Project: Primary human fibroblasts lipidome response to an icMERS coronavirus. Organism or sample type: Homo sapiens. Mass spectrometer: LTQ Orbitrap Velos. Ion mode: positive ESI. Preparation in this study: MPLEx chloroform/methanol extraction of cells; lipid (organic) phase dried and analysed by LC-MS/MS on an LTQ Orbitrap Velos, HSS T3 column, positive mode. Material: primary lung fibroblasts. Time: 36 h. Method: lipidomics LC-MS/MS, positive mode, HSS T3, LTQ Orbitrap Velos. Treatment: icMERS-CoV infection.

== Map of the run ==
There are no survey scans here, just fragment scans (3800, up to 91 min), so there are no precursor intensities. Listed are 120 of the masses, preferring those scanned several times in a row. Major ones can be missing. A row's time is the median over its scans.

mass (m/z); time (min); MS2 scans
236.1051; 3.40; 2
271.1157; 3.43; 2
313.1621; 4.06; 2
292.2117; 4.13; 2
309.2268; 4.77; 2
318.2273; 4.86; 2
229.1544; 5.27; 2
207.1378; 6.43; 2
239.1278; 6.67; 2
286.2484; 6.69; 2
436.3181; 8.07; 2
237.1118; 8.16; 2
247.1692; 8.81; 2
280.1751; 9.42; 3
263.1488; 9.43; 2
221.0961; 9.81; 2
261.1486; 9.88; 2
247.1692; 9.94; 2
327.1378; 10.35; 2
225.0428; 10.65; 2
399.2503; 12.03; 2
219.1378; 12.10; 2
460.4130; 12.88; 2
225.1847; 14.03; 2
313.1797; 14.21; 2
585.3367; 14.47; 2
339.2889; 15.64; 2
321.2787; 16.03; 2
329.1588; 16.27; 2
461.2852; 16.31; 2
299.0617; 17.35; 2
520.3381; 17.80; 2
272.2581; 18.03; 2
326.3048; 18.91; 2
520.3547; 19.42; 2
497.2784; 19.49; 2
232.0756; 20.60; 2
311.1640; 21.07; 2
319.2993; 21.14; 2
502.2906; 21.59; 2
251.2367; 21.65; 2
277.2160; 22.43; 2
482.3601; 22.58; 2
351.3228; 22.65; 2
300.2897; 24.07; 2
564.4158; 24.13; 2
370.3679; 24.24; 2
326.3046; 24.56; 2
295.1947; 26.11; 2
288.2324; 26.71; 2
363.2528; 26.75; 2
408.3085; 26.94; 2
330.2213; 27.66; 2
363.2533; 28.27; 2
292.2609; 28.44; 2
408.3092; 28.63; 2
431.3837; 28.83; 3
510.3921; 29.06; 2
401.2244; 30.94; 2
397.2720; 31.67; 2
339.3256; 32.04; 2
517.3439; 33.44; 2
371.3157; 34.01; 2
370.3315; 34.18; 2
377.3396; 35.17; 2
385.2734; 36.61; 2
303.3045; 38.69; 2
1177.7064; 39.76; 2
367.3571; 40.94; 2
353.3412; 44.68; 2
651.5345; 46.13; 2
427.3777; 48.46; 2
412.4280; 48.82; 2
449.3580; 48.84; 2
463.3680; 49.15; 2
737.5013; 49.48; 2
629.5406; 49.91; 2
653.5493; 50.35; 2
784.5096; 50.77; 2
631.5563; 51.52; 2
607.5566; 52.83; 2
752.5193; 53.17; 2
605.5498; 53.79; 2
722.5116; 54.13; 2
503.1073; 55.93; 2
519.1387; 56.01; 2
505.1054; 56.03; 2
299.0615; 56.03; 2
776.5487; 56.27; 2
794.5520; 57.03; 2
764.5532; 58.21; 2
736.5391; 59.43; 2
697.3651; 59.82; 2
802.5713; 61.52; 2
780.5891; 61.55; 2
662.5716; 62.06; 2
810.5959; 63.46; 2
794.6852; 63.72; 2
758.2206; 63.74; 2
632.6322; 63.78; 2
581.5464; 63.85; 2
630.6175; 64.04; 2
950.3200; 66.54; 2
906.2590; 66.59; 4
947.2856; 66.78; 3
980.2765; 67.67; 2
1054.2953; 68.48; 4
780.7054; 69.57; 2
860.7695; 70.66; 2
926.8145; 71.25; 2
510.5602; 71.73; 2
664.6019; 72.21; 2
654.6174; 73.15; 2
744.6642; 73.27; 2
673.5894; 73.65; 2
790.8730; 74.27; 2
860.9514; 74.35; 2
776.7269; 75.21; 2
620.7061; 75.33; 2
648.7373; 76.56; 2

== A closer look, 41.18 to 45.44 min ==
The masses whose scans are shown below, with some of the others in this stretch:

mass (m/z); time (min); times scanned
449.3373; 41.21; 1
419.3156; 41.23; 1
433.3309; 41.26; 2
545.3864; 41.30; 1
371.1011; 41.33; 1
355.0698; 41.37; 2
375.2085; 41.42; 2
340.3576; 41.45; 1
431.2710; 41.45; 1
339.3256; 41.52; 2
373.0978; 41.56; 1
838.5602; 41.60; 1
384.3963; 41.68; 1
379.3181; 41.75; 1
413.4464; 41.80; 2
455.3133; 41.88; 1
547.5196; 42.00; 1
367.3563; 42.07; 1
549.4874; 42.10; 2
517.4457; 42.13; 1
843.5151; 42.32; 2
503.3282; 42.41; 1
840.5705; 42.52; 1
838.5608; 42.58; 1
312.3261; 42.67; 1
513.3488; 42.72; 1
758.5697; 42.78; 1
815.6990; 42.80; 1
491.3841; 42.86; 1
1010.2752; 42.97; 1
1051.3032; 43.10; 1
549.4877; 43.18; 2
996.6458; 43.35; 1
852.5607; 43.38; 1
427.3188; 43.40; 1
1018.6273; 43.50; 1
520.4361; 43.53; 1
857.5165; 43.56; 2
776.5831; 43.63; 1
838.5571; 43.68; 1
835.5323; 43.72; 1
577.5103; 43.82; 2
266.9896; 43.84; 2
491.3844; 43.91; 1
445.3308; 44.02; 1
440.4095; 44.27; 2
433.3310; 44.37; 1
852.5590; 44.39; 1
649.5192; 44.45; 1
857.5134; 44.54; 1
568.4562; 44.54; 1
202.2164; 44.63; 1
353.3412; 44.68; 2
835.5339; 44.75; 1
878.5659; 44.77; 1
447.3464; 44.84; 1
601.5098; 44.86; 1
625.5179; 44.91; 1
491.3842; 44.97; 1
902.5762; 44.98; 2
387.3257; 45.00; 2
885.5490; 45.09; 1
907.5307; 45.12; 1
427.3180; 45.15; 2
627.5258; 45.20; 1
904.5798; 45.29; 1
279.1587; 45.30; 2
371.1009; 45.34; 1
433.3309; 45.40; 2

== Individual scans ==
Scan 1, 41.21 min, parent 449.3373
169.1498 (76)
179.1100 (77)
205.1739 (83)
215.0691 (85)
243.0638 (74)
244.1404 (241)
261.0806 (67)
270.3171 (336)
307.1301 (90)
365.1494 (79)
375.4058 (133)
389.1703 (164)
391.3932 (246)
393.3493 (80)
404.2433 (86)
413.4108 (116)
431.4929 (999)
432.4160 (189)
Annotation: Ion formula probably C26H45N2O4+. This scan alone may not settle the call. Much of the strong signal is not assigned to this ion.

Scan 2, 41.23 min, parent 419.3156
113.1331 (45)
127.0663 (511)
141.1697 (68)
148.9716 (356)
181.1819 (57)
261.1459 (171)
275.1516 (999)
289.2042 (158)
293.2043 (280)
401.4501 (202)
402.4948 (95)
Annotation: Ion formula probably C26H43O4+. This scan alone may not settle the call. Much of the strong signal is not assigned to this ion.

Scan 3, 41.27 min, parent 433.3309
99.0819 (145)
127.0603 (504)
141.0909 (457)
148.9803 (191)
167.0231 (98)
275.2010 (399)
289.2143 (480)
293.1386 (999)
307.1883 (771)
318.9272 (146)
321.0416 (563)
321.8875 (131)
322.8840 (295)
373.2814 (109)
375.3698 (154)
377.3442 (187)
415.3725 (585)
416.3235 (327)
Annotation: Ion formula probably C27H45O4+. Much of the strong signal is not assigned to this ion.

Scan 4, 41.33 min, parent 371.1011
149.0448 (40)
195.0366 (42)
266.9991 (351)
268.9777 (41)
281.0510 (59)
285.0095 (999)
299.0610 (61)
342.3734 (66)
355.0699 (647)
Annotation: Likely siloxane background ion. This scan alone may not settle the call.

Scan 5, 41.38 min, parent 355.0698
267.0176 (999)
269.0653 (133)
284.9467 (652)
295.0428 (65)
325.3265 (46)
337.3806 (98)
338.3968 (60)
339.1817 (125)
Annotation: Likely siloxane background ion. This scan alone may not settle the call.

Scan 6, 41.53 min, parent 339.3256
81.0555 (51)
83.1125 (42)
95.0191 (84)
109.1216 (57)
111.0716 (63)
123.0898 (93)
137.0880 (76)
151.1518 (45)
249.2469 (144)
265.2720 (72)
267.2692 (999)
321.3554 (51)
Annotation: Ion C22H43O2+, likely [M+H]+ of C22H42O2; structure open.

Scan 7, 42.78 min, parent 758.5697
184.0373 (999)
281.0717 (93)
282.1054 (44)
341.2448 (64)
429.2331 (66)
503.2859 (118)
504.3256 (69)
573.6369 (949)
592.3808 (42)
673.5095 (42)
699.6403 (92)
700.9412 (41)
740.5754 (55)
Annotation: Ion formula probably C42H81NO8P+.

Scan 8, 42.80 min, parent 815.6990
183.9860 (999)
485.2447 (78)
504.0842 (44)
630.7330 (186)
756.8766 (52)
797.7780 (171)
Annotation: Ion formula probably C47H96N2O6P+.

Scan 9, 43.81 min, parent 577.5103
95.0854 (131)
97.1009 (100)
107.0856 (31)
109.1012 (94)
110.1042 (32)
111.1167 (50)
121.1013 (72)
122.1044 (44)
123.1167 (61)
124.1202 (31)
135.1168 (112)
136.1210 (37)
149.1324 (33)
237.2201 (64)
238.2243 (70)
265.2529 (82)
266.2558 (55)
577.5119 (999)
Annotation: Ranked ion formulas (unconfirmed): C38H70ClO+, score 0.09. Small ions: 149.1324 C11H17+, 135.1168 C10H15+, 123.1167 C9H15+, 121.1013 C9H13+, 111.1167 C8H15+, 109.1012 C8H13+, 107.0856 C8H11+, 97.1009 C7H13+, 95.0854 C7H11+.

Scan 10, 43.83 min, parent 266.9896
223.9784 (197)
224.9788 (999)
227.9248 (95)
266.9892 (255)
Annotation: Likely inorganic or metal-containing ion.

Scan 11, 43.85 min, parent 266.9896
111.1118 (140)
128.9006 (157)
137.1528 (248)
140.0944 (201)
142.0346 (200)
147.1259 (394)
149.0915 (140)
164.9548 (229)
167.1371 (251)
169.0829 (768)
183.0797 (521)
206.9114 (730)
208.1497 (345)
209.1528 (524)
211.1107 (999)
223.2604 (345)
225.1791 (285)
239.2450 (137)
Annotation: Likely inorganic or metal-containing ion. This scan alone may not settle the call.

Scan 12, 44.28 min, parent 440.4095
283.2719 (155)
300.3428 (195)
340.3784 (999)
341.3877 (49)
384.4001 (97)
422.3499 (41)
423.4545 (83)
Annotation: Composition C27H54NO3+; not identified further. This scan alone may not settle the call.

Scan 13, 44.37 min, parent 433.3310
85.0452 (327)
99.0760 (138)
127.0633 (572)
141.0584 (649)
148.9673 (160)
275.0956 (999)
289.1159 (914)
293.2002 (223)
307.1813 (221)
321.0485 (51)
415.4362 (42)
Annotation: Ion formula probably C27H45O4+. This scan alone may not settle the call. Much of the strong signal is not assigned to this ion.

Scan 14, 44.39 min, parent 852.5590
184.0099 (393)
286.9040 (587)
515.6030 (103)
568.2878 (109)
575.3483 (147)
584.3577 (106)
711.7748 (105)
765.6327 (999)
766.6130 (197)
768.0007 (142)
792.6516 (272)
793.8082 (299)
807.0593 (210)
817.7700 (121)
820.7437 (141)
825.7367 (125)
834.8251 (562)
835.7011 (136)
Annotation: Ion formula probably C43H83NO13P+. This ion alone may not settle the call. Much of the strong signal is not assigned to this ion.

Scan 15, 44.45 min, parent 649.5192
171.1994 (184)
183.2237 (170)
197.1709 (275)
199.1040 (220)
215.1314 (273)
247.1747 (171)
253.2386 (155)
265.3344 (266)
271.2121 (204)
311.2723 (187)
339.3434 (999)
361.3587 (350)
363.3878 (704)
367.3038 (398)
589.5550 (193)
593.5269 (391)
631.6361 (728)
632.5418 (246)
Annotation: Unknown.

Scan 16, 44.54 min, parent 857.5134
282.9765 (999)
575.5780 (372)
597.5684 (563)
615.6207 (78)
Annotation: Tentatively the lipid PI 34:2 (C43H79O13P, [M+Na]+). This scan alone may not settle the call.

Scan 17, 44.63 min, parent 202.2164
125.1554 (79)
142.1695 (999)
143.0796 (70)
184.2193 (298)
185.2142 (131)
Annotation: Ion formula probably C12H28NO+. Much of the strong signal is not assigned to this ion.

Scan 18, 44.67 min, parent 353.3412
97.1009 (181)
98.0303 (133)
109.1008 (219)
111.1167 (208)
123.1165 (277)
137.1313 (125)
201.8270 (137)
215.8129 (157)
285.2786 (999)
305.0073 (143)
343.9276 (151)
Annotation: Ion C23H45O2+, likely [M+H]+ of C23H44O2; structure open.
Assigned peaks: m/z 285.2786 C18H37O2+; m/z 123.1165 C9H15+; m/z 111.1167 C8H15+; m/z 109.1008 C8H13+; m/z 97.1009 C7H13+

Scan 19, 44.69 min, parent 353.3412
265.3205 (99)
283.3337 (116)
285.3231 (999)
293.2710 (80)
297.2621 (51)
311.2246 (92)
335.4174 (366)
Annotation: Composition C23H45O2+; not identified further. This scan alone may not settle the call. Much of the strong signal is not assigned to this ion.

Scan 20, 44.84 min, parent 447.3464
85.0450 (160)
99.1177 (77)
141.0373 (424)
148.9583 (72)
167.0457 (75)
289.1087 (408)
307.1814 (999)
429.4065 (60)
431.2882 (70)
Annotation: Ion formula probably C28H47O4+. This scan alone may not settle the call. Much of the strong signal is not assigned to this ion.

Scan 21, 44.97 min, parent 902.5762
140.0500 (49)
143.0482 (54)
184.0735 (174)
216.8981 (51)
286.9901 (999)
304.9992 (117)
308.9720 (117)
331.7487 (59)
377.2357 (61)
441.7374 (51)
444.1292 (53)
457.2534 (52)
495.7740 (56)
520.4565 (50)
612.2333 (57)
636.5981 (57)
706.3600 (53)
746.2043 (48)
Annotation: Ion formula probably C47H85NO13P+. This ion alone may not settle the call.
Assigned peaks: m/z 520.4565 C29H62NO6+; m/z 457.2534 C34H33O+; m/z 444.1292 C22H22NO9+; m/z 286.9901 C9H5NO10+•; m/z 184.0735 C5H15NO4P+; m/z 143.0482 C10H7O+

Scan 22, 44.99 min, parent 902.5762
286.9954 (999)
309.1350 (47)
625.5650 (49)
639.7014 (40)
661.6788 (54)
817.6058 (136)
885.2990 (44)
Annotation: Ion formula probably C47H85NO13P+. This ion alone may not settle the call.
Assigned peaks: m/z 286.9954 C10H8O8P+

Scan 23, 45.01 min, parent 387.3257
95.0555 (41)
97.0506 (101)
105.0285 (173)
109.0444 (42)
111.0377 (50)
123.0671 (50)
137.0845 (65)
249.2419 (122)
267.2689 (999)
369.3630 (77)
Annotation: Tentatively 1-Phenyl-1,3-eicosanedione, CCCCCCCCCCCCCCCCCC(=O)CC(=O)c1ccccc1 or a related isomer (C26H42O2, [M+H]+).
Assigned peaks: m/z 267.2689 C18H35O+

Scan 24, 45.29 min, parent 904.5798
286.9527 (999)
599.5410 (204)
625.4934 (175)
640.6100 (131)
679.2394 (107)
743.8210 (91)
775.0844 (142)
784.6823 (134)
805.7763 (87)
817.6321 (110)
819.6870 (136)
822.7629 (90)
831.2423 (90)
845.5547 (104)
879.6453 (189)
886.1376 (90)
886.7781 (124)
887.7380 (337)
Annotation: Ion formula probably C47H85NO13P+. The selected precursor is its M+2 isotope peak.

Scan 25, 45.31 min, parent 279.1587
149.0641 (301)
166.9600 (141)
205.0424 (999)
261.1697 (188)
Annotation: Composition C16H23O4+; not identified further. This scan alone may not settle the call. Much of the strong signal is not assigned to this ion.

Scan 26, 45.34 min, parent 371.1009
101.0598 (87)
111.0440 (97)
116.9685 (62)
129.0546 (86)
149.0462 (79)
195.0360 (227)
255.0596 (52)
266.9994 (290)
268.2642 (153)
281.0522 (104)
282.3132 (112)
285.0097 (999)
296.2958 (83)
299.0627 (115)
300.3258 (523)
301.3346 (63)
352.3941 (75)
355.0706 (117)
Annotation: Small ions: 129.0546 C6H9O3+, 111.0440 C6H7O2+, 101.0598 C5H9O2+.

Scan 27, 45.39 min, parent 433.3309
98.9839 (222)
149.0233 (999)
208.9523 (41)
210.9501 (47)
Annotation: Ion formula probably C27H45O4+.
Assigned peaks: m/z 149.0233 C8H5O3+
Chance of each structure for C27H44O4 [M+H]+: 0.16 2-O-decyl 1-O-nonyl benzene-1,2-dicarboxylate, CCCCCCCCCCOC(=O)c1ccccc1C(=O)OCCCCCCCCC; 0.84 other

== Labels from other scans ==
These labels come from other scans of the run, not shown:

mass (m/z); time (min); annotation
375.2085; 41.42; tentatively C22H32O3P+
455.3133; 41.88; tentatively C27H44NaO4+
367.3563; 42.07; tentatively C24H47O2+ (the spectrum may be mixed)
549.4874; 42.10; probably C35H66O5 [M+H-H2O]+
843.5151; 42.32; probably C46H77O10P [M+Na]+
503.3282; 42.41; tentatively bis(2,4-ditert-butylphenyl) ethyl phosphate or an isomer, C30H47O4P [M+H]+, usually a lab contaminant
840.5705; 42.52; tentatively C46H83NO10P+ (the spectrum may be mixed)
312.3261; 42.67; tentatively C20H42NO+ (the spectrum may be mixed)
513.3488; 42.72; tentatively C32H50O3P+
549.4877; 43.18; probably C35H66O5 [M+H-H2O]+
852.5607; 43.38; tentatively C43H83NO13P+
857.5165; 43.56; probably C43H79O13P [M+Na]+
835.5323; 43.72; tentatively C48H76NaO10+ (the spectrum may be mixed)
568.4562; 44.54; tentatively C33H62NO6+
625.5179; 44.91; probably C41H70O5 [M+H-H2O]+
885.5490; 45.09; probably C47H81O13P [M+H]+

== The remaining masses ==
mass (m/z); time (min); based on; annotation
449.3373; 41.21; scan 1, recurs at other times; tentatively C26H45N2O4+ (the spectrum may be mixed) (perhaps background, or a peak's tail)
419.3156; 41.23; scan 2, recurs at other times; tentatively C26H43O4+ (the spectrum may be mixed) (perhaps background, or a peak's tail)
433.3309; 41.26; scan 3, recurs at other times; tentatively C27H45O4+ (the spectrum may be mixed) (perhaps background, or a peak's tail)
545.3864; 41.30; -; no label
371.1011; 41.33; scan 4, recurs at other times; probably a siloxane background ion (perhaps background, or a peak's tail)
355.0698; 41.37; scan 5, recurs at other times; probably a siloxane background ion (perhaps background, or a peak's tail)
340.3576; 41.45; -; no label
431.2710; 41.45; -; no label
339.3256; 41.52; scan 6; probably C22H42O2 [M+H]+
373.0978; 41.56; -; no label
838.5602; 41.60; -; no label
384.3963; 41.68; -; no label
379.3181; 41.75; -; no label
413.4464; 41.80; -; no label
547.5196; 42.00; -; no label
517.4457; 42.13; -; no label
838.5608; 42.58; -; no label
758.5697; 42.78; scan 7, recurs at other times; tentatively C42H81NO8P+ (perhaps background, or a peak's tail)
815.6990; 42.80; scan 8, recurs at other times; tentatively C47H96N2O6P+ (perhaps background, or a peak's tail)
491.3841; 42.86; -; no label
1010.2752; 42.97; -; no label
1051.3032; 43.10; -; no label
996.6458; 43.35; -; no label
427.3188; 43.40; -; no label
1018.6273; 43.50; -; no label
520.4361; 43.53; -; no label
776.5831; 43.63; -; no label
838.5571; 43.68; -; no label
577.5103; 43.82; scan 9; no label
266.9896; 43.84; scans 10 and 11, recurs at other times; probably an inorganic or metal-containing ion (perhaps background, or a peak's tail)
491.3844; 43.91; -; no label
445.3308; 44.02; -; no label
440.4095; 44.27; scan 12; probably C27H54NO3+
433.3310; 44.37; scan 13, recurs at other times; tentatively C27H45O4+ (the spectrum may be mixed) (perhaps background, or a peak's tail)
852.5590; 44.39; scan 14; tentatively C43H83NO13P+ (the spectrum may be mixed)
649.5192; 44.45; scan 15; no label
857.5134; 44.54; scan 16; tentatively PI 34:2, C43H79O13P [M+Na]+
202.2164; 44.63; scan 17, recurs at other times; tentatively C12H28NO+ (the spectrum may be mixed) (perhaps background, or a peak's tail)
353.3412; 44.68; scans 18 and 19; probably C23H44O2 [M+H]+
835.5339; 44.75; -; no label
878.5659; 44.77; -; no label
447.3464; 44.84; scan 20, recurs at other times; tentatively C28H47O4+ (the spectrum may be mixed) (perhaps background, or a peak's tail)
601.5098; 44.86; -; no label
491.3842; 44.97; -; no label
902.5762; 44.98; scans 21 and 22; tentatively C47H85NO13P+
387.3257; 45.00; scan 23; tentatively 1-Phenyl-1,3-eicosanedione or an isomer, C26H42O2 [M+H]+
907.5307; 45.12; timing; probably [M+Na]+ of the molecule that gives 885.5490 (C47H81O13P)
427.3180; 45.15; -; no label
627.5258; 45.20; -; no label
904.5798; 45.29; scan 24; perhaps an isotope peak of C47H85NO13P+
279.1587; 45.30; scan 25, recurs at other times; probably C16H23O4+ (the spectrum may be mixed) (perhaps background, or a peak's tail)
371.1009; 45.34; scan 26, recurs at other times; no label (perhaps background, or a peak's tail)
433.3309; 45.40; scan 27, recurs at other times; tentatively C27H45O4+ (perhaps background, or a peak's tail)

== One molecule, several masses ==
- At 45.09 min, 2 masses probably come from one molecule, C47H81O13P: 885.5490 [M+H]+ and 907.5307 [M+Na]+.